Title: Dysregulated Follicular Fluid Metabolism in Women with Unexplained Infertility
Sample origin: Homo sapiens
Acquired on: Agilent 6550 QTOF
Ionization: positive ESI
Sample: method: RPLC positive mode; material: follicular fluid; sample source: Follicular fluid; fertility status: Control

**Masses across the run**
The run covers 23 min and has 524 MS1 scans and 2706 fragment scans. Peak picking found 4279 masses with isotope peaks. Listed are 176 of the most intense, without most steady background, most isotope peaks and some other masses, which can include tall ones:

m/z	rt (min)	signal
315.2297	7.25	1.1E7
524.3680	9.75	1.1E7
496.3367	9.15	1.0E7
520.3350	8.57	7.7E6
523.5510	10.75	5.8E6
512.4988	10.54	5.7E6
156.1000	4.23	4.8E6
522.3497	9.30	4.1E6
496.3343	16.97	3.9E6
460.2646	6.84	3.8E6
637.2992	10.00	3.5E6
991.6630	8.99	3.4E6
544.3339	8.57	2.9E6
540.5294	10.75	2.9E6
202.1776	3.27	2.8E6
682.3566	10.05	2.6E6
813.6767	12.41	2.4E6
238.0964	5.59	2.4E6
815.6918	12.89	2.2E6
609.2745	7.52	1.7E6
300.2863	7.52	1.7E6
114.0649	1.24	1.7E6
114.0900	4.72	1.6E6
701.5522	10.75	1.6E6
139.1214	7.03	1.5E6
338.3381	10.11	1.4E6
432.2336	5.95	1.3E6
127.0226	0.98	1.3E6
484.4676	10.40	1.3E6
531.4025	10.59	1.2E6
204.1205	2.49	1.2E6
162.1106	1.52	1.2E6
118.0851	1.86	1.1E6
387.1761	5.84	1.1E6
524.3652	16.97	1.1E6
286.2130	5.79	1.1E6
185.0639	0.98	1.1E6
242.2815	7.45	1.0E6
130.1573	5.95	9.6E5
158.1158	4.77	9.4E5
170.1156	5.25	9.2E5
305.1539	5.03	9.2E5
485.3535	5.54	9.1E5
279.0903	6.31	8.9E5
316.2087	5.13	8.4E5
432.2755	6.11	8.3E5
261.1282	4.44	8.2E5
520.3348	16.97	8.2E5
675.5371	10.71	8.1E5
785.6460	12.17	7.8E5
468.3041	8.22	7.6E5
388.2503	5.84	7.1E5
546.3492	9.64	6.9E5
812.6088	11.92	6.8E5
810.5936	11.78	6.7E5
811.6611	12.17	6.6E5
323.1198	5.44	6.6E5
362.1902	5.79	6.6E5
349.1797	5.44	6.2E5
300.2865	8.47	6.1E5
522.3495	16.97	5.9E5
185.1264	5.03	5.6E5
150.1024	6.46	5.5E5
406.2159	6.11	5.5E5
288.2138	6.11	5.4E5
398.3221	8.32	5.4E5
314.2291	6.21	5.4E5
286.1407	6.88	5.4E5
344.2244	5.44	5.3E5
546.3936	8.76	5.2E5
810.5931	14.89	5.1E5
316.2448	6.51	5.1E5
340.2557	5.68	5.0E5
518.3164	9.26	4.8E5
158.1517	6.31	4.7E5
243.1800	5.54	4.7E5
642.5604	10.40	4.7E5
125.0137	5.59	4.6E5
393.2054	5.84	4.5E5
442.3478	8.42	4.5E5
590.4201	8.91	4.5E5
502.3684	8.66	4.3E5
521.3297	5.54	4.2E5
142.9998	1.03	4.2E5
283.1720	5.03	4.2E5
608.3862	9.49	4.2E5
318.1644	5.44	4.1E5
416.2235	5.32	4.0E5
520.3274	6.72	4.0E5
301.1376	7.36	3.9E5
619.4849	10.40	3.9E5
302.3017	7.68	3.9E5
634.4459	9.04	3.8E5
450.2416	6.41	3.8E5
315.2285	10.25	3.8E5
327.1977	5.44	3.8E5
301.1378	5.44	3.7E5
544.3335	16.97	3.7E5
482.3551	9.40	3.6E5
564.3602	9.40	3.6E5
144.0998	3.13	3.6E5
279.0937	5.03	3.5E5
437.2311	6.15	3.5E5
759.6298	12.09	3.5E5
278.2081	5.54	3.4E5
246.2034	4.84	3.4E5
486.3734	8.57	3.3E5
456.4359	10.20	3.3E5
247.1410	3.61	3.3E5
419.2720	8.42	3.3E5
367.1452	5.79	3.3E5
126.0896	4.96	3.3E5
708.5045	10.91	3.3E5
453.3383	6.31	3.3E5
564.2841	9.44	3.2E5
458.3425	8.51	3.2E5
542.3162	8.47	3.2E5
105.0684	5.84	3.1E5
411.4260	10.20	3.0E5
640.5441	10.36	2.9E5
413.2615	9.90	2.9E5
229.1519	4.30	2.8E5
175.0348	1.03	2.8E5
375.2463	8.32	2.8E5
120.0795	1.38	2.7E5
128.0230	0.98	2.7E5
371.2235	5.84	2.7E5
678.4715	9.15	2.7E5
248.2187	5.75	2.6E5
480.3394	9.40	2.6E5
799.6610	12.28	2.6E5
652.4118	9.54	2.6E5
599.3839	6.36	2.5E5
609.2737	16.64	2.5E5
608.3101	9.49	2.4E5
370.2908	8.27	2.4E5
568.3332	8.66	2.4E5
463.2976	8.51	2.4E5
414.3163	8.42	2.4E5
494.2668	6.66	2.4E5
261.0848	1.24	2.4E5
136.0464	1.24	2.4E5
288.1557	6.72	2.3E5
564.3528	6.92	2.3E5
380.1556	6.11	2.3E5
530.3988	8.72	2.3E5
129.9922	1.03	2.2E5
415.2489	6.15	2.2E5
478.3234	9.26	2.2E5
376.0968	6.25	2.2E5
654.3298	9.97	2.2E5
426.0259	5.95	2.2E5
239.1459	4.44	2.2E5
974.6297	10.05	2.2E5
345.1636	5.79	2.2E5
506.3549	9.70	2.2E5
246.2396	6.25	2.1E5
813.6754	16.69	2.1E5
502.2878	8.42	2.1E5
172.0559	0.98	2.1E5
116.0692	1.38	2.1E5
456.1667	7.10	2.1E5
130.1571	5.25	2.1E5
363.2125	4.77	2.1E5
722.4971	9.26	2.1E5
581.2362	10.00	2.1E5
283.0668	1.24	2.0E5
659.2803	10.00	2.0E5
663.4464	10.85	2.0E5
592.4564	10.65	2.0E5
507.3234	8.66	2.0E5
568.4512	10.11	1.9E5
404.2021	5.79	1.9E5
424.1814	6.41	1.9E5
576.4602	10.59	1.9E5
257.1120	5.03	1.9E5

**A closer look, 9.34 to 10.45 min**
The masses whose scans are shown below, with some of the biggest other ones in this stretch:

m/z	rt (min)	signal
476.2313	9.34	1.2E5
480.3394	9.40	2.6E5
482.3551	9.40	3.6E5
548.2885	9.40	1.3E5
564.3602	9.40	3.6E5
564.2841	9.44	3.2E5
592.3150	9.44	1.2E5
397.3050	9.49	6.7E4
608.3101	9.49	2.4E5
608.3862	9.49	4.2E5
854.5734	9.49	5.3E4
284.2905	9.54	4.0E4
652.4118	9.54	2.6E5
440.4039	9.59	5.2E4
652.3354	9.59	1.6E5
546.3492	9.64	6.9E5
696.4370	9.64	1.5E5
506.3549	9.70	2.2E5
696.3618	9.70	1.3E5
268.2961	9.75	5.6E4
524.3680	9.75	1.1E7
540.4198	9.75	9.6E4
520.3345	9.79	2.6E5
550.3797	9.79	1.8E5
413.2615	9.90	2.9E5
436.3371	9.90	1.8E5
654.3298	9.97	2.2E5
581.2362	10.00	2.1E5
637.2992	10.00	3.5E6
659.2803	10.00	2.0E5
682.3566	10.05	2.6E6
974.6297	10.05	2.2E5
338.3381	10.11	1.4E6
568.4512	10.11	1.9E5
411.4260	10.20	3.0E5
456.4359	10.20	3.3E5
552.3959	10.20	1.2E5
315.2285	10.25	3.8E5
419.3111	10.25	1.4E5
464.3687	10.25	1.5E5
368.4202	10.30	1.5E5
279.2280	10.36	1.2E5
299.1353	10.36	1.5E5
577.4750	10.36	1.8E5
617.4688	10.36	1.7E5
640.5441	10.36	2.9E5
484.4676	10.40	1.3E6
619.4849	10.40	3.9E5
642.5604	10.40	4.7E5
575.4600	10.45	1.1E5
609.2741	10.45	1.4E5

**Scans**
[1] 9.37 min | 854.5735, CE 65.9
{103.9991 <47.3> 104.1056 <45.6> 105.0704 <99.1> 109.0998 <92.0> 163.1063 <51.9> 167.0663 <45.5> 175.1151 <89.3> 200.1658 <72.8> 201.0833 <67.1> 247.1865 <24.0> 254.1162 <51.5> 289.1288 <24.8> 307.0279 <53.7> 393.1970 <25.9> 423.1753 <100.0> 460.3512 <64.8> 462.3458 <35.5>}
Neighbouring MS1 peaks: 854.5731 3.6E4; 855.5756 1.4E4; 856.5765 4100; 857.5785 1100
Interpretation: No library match. Formula: undetermined. Fragments with one fitting formula: 163.1063 C6H15N2O3+, 109.0998 C8H13+, 104.1056 C5H14NO+. Commonly read as 104.1056 (choline), though other structures fit.

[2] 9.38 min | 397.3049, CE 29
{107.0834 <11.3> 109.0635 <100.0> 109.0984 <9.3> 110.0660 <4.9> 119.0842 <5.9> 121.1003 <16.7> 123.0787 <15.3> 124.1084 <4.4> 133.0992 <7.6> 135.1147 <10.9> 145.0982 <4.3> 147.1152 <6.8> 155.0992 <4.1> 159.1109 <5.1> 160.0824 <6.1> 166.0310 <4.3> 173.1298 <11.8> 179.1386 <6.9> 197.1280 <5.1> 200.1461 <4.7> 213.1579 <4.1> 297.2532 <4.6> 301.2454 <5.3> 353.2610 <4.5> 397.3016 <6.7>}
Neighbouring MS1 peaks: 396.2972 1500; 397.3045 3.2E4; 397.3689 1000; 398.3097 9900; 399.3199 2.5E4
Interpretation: Ion C27H41O2+, likely [M+H]+ of C27H40O2; structure open. This scan alone may not settle the call. Confidence 0.71.
Annotated peaks: 147.1152 C11H15+; 133.0992 C10H13+; 123.0787 C8H11O+; 121.1003 C9H13+; 119.0842 C9H11+; 109.0635 C7H9O+

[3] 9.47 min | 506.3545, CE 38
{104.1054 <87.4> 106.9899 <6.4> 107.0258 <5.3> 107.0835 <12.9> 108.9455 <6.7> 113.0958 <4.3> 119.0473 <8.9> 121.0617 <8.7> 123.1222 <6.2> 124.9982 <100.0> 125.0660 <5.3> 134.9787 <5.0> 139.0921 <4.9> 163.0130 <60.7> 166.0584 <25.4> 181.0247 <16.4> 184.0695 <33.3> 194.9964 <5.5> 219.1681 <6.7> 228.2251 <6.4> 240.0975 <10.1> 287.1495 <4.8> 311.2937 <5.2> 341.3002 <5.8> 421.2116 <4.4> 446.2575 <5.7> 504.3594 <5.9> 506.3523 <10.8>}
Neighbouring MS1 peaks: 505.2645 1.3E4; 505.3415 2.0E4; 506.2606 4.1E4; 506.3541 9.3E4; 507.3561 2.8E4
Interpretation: Best ion formula, uncertain: C26H53NO6P+. This scan alone may not settle the call. Confidence 0.82.
Annotated peaks: 506.3523 precursor; 341.3002 C21H41O3+; 311.2937 C20H39O2+; 240.0975 C8H19NO5P+; 181.0247 C5H10O5P+; 124.9982 C2H6O4P+; 119.0473 C8H7O+; 113.0958 C7H13O+; 104.1054 C5H14NO+

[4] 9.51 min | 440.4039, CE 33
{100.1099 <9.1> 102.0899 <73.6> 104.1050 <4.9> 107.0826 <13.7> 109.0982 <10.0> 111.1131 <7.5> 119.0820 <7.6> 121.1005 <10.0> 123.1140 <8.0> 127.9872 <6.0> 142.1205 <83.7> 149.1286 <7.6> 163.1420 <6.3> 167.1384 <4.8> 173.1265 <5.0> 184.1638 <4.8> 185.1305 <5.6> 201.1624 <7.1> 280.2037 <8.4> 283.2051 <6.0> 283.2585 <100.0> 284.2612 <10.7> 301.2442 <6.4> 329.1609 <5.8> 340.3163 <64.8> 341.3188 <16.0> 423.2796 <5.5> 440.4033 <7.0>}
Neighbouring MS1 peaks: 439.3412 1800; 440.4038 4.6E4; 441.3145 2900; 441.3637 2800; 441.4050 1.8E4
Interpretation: Best ion formula, uncertain: C27H54NO3+. This scan alone may not settle the call. Much of the strong signal is not assigned to this ion.

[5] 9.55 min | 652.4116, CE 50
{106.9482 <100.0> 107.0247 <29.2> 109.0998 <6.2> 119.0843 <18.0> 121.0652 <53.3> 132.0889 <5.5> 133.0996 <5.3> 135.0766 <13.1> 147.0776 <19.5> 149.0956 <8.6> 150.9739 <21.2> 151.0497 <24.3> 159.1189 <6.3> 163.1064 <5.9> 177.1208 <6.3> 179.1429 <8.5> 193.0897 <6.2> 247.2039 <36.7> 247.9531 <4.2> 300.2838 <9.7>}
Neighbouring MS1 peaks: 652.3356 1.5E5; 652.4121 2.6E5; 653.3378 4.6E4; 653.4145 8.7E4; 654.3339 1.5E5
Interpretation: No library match. Formula: undetermined. Fragments with one fitting formula: 163.1064 C6H15N2O3+, 149.0956 C10H13O+, 133.0996 C10H13+, 119.0843 C9H11+, 109.0998 C8H13+.

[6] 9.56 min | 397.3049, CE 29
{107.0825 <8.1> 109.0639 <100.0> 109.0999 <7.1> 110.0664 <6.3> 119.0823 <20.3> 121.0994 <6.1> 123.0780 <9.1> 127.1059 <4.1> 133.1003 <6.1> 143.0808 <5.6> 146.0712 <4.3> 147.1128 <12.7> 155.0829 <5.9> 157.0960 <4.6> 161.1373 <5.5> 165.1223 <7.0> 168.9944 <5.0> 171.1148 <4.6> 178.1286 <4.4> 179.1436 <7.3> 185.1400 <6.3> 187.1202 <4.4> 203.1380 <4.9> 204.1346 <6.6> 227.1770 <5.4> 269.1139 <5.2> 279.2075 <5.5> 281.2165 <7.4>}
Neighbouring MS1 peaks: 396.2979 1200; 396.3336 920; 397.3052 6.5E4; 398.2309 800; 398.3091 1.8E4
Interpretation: Best ion formula, uncertain: C27H41O2+. This scan alone may not settle the call. Confidence 0.89.
Annotated peaks: 279.2075 C21H27+; 227.1770 C17H23+; 171.1148 C13H15+; 133.1003 C10H13+; 121.0994 C9H13+; 109.0999 C8H13+; 109.0639 C7H9O+

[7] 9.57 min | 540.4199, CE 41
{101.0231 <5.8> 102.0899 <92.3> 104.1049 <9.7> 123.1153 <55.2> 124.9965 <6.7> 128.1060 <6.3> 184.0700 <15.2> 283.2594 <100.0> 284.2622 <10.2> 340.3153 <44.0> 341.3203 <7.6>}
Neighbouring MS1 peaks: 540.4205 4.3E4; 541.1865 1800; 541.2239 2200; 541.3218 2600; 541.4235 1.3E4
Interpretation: Ion C31H58NO6+, likely [M+H]+ of C31H57NO6; structure open. Confidence 0.80.
Possible structures for C31H57NO6 [M+H]+ (probability): CCCCCCCCCCCCCCCC(=O)OCCN1C(C)(C)CC(OC(=O)CCC(=O)O)CC1(C)C (in silico) 18%; other 82%
Annotated peaks: 283.2594 C18H35O2+; 128.1060 C7H14NO+; 123.1153 C9H15+; 102.0899 C5H12NO+; 101.0231 C4H5O3+

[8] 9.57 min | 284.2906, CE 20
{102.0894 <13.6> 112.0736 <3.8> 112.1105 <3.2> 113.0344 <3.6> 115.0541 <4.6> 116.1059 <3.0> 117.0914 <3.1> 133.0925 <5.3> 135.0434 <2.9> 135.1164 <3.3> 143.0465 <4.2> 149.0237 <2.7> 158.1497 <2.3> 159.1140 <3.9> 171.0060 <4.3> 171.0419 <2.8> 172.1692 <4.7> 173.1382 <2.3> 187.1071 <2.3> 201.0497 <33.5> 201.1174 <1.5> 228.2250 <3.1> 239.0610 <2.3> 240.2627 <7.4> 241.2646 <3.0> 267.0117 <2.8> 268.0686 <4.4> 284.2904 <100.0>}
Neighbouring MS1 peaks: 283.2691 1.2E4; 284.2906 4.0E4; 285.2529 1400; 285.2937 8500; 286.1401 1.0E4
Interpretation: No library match. Formula: undetermined.

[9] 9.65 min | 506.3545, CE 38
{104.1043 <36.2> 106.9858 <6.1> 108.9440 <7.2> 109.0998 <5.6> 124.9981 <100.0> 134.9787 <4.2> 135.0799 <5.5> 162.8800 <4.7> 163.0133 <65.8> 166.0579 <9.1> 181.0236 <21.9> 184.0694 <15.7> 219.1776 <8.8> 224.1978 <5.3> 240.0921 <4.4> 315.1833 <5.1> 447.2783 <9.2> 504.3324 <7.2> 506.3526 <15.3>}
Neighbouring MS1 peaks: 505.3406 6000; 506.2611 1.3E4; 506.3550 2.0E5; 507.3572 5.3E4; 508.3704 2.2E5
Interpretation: Ion formula C26H53NO6P+; adduct and structure open. Confidence 0.95.
Annotated peaks: 506.3526 precursor; 224.1978 C14H26NO+; 181.0236 C5H10O5P+; 163.0133 C5H8O4P+; 135.0799 C9H11O+; 124.9981 C2H6O4P+; 109.0998 C8H13+

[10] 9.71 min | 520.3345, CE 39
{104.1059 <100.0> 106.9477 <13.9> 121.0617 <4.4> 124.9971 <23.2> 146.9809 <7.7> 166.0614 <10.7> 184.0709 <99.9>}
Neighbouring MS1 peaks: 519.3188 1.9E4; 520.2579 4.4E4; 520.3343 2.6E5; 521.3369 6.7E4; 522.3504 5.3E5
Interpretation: Ion C26H51NO7P+, likely [M+H]+ of C26H50NO7P; structure open. Confidence 0.84.
Annotated peaks: 184.0709 C5H15NO4P+; 166.0614 C5H13NO3P+; 104.1059 C5H14NO+

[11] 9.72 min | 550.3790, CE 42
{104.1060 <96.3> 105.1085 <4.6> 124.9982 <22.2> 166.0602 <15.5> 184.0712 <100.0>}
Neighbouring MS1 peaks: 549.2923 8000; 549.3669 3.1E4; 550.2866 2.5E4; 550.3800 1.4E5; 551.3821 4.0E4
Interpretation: Lipid LPC 20:1 (C28H56NO7P, [M+H]+); chains and positions are not fixed. Confidence 0.96.
Annotated peaks: 184.0712 C5H15NO4P+; 166.0602 C9H10O3+•; 124.9982 C2H6O4P+; 104.1060 C5H14NO+

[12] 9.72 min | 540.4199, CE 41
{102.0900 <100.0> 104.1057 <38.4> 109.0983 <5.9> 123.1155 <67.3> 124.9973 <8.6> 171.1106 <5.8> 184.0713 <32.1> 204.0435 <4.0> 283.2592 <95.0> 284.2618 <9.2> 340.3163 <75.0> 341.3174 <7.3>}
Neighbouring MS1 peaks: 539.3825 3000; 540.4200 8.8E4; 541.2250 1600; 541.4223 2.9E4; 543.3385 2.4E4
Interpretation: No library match. Formula: undetermined. Fragments with one fitting formula: 123.1155 C9H15+, 104.1057 C5H14NO+. Commonly read as 104.1057 (choline), though other structures fit.

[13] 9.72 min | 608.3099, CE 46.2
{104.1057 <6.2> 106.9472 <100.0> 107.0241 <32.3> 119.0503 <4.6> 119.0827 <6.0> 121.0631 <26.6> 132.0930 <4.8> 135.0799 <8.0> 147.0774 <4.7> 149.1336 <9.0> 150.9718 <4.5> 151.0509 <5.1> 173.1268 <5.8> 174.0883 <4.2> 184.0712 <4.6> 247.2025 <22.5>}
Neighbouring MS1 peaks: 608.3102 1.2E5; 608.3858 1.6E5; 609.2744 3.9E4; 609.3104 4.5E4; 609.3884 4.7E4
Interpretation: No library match. Formula: undetermined. Fragments with one fitting formula: 135.0799 C9H11O+, 104.1057 C5H14NO+. The spectrum may be mixed.

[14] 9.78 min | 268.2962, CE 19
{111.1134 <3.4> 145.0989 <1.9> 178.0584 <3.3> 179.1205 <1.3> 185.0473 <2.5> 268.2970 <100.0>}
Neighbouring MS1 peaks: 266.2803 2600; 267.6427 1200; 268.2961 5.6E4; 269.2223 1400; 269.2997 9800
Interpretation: Best ion formula, uncertain: C18H38N+. This scan alone may not settle the call.

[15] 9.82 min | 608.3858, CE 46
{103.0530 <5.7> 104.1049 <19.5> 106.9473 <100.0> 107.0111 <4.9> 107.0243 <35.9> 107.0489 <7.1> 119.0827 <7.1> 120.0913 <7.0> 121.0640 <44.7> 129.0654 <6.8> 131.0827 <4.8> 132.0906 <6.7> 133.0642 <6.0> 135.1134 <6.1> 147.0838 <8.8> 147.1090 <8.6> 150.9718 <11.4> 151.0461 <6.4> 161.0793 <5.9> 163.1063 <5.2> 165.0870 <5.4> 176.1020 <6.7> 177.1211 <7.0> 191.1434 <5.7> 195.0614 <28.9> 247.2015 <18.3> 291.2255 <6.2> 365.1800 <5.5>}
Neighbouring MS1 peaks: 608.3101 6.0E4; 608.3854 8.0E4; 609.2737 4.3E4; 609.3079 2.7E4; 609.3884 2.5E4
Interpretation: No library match. Formula: undetermined. Fragments with one fitting formula: 163.1063 C6H15N2O3+, 121.0640 C8H9O+, 107.0489 C7H7O+, 103.0530 C8H7+.

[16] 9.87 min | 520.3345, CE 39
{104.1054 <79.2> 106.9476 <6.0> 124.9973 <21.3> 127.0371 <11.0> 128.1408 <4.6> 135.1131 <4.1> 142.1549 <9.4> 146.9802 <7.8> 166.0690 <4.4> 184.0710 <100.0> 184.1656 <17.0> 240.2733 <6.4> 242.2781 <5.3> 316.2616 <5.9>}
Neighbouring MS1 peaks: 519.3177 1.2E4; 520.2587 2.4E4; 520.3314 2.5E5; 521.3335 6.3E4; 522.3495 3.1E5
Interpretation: Ion C26H51NO7P+, likely [M+H]+ of C26H50NO7P; structure open. This scan alone may not settle the call. Confidence 0.87.
Annotated peaks: 184.0710 C5H15NO4P+; 127.0371 C6H7O3+; 104.1054 C5H14NO+

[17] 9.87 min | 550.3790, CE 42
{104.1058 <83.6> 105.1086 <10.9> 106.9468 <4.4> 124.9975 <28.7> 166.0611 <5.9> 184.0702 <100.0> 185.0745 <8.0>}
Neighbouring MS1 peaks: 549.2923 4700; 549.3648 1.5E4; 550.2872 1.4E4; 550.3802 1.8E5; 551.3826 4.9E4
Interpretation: Ion formula C28H57NO7P+; adduct and structure open. This scan alone may not settle the call.

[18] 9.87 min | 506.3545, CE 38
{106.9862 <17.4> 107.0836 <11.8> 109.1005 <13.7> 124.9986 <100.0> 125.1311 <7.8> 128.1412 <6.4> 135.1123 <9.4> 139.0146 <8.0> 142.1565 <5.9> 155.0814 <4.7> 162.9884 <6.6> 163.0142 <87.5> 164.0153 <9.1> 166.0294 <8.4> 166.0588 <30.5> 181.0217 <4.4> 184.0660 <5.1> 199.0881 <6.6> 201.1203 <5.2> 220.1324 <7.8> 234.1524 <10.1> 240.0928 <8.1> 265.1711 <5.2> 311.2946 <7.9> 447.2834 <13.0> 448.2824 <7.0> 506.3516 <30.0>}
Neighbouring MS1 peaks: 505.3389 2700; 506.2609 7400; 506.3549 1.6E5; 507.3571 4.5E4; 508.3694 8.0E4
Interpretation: Best ion formula, uncertain: C26H53NO6P+. This scan alone may not settle the call. Confidence 0.79.
Annotated peaks: 506.3516 precursor; 447.2834 C23H44O6P+ (loss of C3H9N); 220.1324 C13H18NO2+; 163.0142 C5H8O4P+; 155.0814 C5H16O3P+; 139.0146 C3H8O4P+; 125.1311 C9H17+; 124.9986 C2H6O4P+; 109.1005 C8H13+

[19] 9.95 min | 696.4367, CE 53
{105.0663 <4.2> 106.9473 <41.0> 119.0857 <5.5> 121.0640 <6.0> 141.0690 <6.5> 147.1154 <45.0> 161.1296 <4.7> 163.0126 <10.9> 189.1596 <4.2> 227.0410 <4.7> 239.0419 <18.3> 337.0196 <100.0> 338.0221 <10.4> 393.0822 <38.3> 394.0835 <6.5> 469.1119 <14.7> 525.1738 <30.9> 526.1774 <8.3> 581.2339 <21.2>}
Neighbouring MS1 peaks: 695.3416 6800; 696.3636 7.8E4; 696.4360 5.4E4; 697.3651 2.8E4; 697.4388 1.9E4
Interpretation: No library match. Formula: undetermined. Fragments with one fitting formula: 147.1154 C11H15+, 141.0690 C11H9+, 121.0640 C8H9O+. The spectrum may be mixed.

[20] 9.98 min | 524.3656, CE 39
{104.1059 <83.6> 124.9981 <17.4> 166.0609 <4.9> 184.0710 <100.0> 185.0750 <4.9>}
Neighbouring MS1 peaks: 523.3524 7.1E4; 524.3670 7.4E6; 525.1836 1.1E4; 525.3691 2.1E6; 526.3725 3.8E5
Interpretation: Fragments are those of a lysophosphatidylcholine. Mass fits LPC 18:0, C26H54NO7P, as [M+H]+. Branching and the place of the chain on the backbone are not determined.
Annotated peaks: 184.0710 C5H15NO4P+; 166.0609 C5H13NO3P+; 124.9981 C2H6O4P+; 104.1059 C5H14NO+

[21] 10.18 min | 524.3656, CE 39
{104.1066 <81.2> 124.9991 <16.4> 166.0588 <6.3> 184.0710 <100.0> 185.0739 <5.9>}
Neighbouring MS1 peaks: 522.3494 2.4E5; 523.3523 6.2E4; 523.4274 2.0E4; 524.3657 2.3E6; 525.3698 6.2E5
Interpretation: Fragments are those of a lysophosphatidylcholine. Mass fits LPC 18:0, C26H54NO7P, as [M+H]+.
Annotated peaks: 184.0710 C5H15NO4P+; 124.9991 C2H6O4P+; 104.1066 C5H14NO+

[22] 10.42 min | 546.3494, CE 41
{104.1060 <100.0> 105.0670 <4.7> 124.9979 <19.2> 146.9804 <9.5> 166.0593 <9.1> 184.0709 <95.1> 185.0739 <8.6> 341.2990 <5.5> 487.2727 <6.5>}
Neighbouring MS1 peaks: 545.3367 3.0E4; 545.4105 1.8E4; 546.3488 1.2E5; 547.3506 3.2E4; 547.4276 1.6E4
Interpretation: Ion formula C26H54NNaO7P+; adduct and structure open. Confidence 0.98. Class: Glycerophospholipids. This ion alone may not settle the call.
Annotated peaks: 487.2727 C23H45NaO7P+ (loss of C3H9N); 146.9804 C2H5NaO4P+; 104.1060 C5H14NO+

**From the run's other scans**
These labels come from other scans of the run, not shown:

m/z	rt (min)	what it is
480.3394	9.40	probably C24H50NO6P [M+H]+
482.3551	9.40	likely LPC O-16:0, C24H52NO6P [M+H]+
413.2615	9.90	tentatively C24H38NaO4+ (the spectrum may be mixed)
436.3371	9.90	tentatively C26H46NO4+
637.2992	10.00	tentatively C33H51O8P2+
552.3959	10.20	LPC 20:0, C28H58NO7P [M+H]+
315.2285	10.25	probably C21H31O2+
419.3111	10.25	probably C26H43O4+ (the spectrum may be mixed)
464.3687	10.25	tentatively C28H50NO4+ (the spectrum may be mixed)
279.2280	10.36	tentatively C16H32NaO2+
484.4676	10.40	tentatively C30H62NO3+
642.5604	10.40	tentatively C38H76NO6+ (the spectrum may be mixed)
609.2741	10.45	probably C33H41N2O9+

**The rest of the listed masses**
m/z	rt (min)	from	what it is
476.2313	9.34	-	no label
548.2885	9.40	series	likely an ethoxylated polymer, one of a series with steps of C2H4O
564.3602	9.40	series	likely an ethoxylated polymer, one of a series with steps of C2H4O
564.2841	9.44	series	likely an ethoxylated polymer, one of a series with steps of C2H4O
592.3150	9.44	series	likely an ethoxylated polymer, one of a series with steps of C2H4O
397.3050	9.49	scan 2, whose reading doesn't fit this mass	no label
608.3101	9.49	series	likely an ethoxylated polymer, one of a series with steps of C2H4O
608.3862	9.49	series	likely an ethoxylated polymer, one of a series with steps of C2H4O
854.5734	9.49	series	likely an ethoxylated polymer, one of a series with steps of C2H4O
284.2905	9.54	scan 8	no label
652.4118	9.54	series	likely an ethoxylated polymer, one of a series with steps of C2H4O
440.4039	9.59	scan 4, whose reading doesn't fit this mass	no label
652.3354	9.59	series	likely an ethoxylated polymer, one of a series with steps of C2H4O
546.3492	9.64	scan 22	probably C26H54NNaO7P+
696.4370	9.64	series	likely an ethoxylated polymer, one of a series with steps of C2H4O
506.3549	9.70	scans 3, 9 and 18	tentatively C26H53NO6P+
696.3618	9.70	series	likely an ethoxylated polymer, one of a series with steps of C2H4O
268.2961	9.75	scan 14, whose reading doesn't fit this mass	no label
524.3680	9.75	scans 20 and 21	LPC 18:0, C26H54NO7P [M+H]+
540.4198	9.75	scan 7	probably C31H57NO6 [M+H]+
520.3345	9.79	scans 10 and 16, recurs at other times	probably C26H50NO7P [M+H]+ (perhaps background, or a peak's tail)
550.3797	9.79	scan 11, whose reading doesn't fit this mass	no label
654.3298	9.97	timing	probably [M+NH4]+ of the molecule that gives 637.2992 (tentatively C33H50O8P2)
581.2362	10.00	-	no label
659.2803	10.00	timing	probably [M+Na]+ of the molecule that gives 637.2992 (tentatively C33H50O8P2)
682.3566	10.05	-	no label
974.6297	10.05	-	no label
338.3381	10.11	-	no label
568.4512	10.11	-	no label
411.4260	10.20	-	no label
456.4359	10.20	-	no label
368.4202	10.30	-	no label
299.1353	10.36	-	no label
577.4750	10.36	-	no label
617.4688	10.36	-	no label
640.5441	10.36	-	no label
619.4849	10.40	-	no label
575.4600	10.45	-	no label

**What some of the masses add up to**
- At 10.00 min, 3 masses probably come from one molecule, C33H50O8P2: 637.2992 [M+H]+, 659.2803 [M+Na]+ and 654.3298 [M+NH4]+.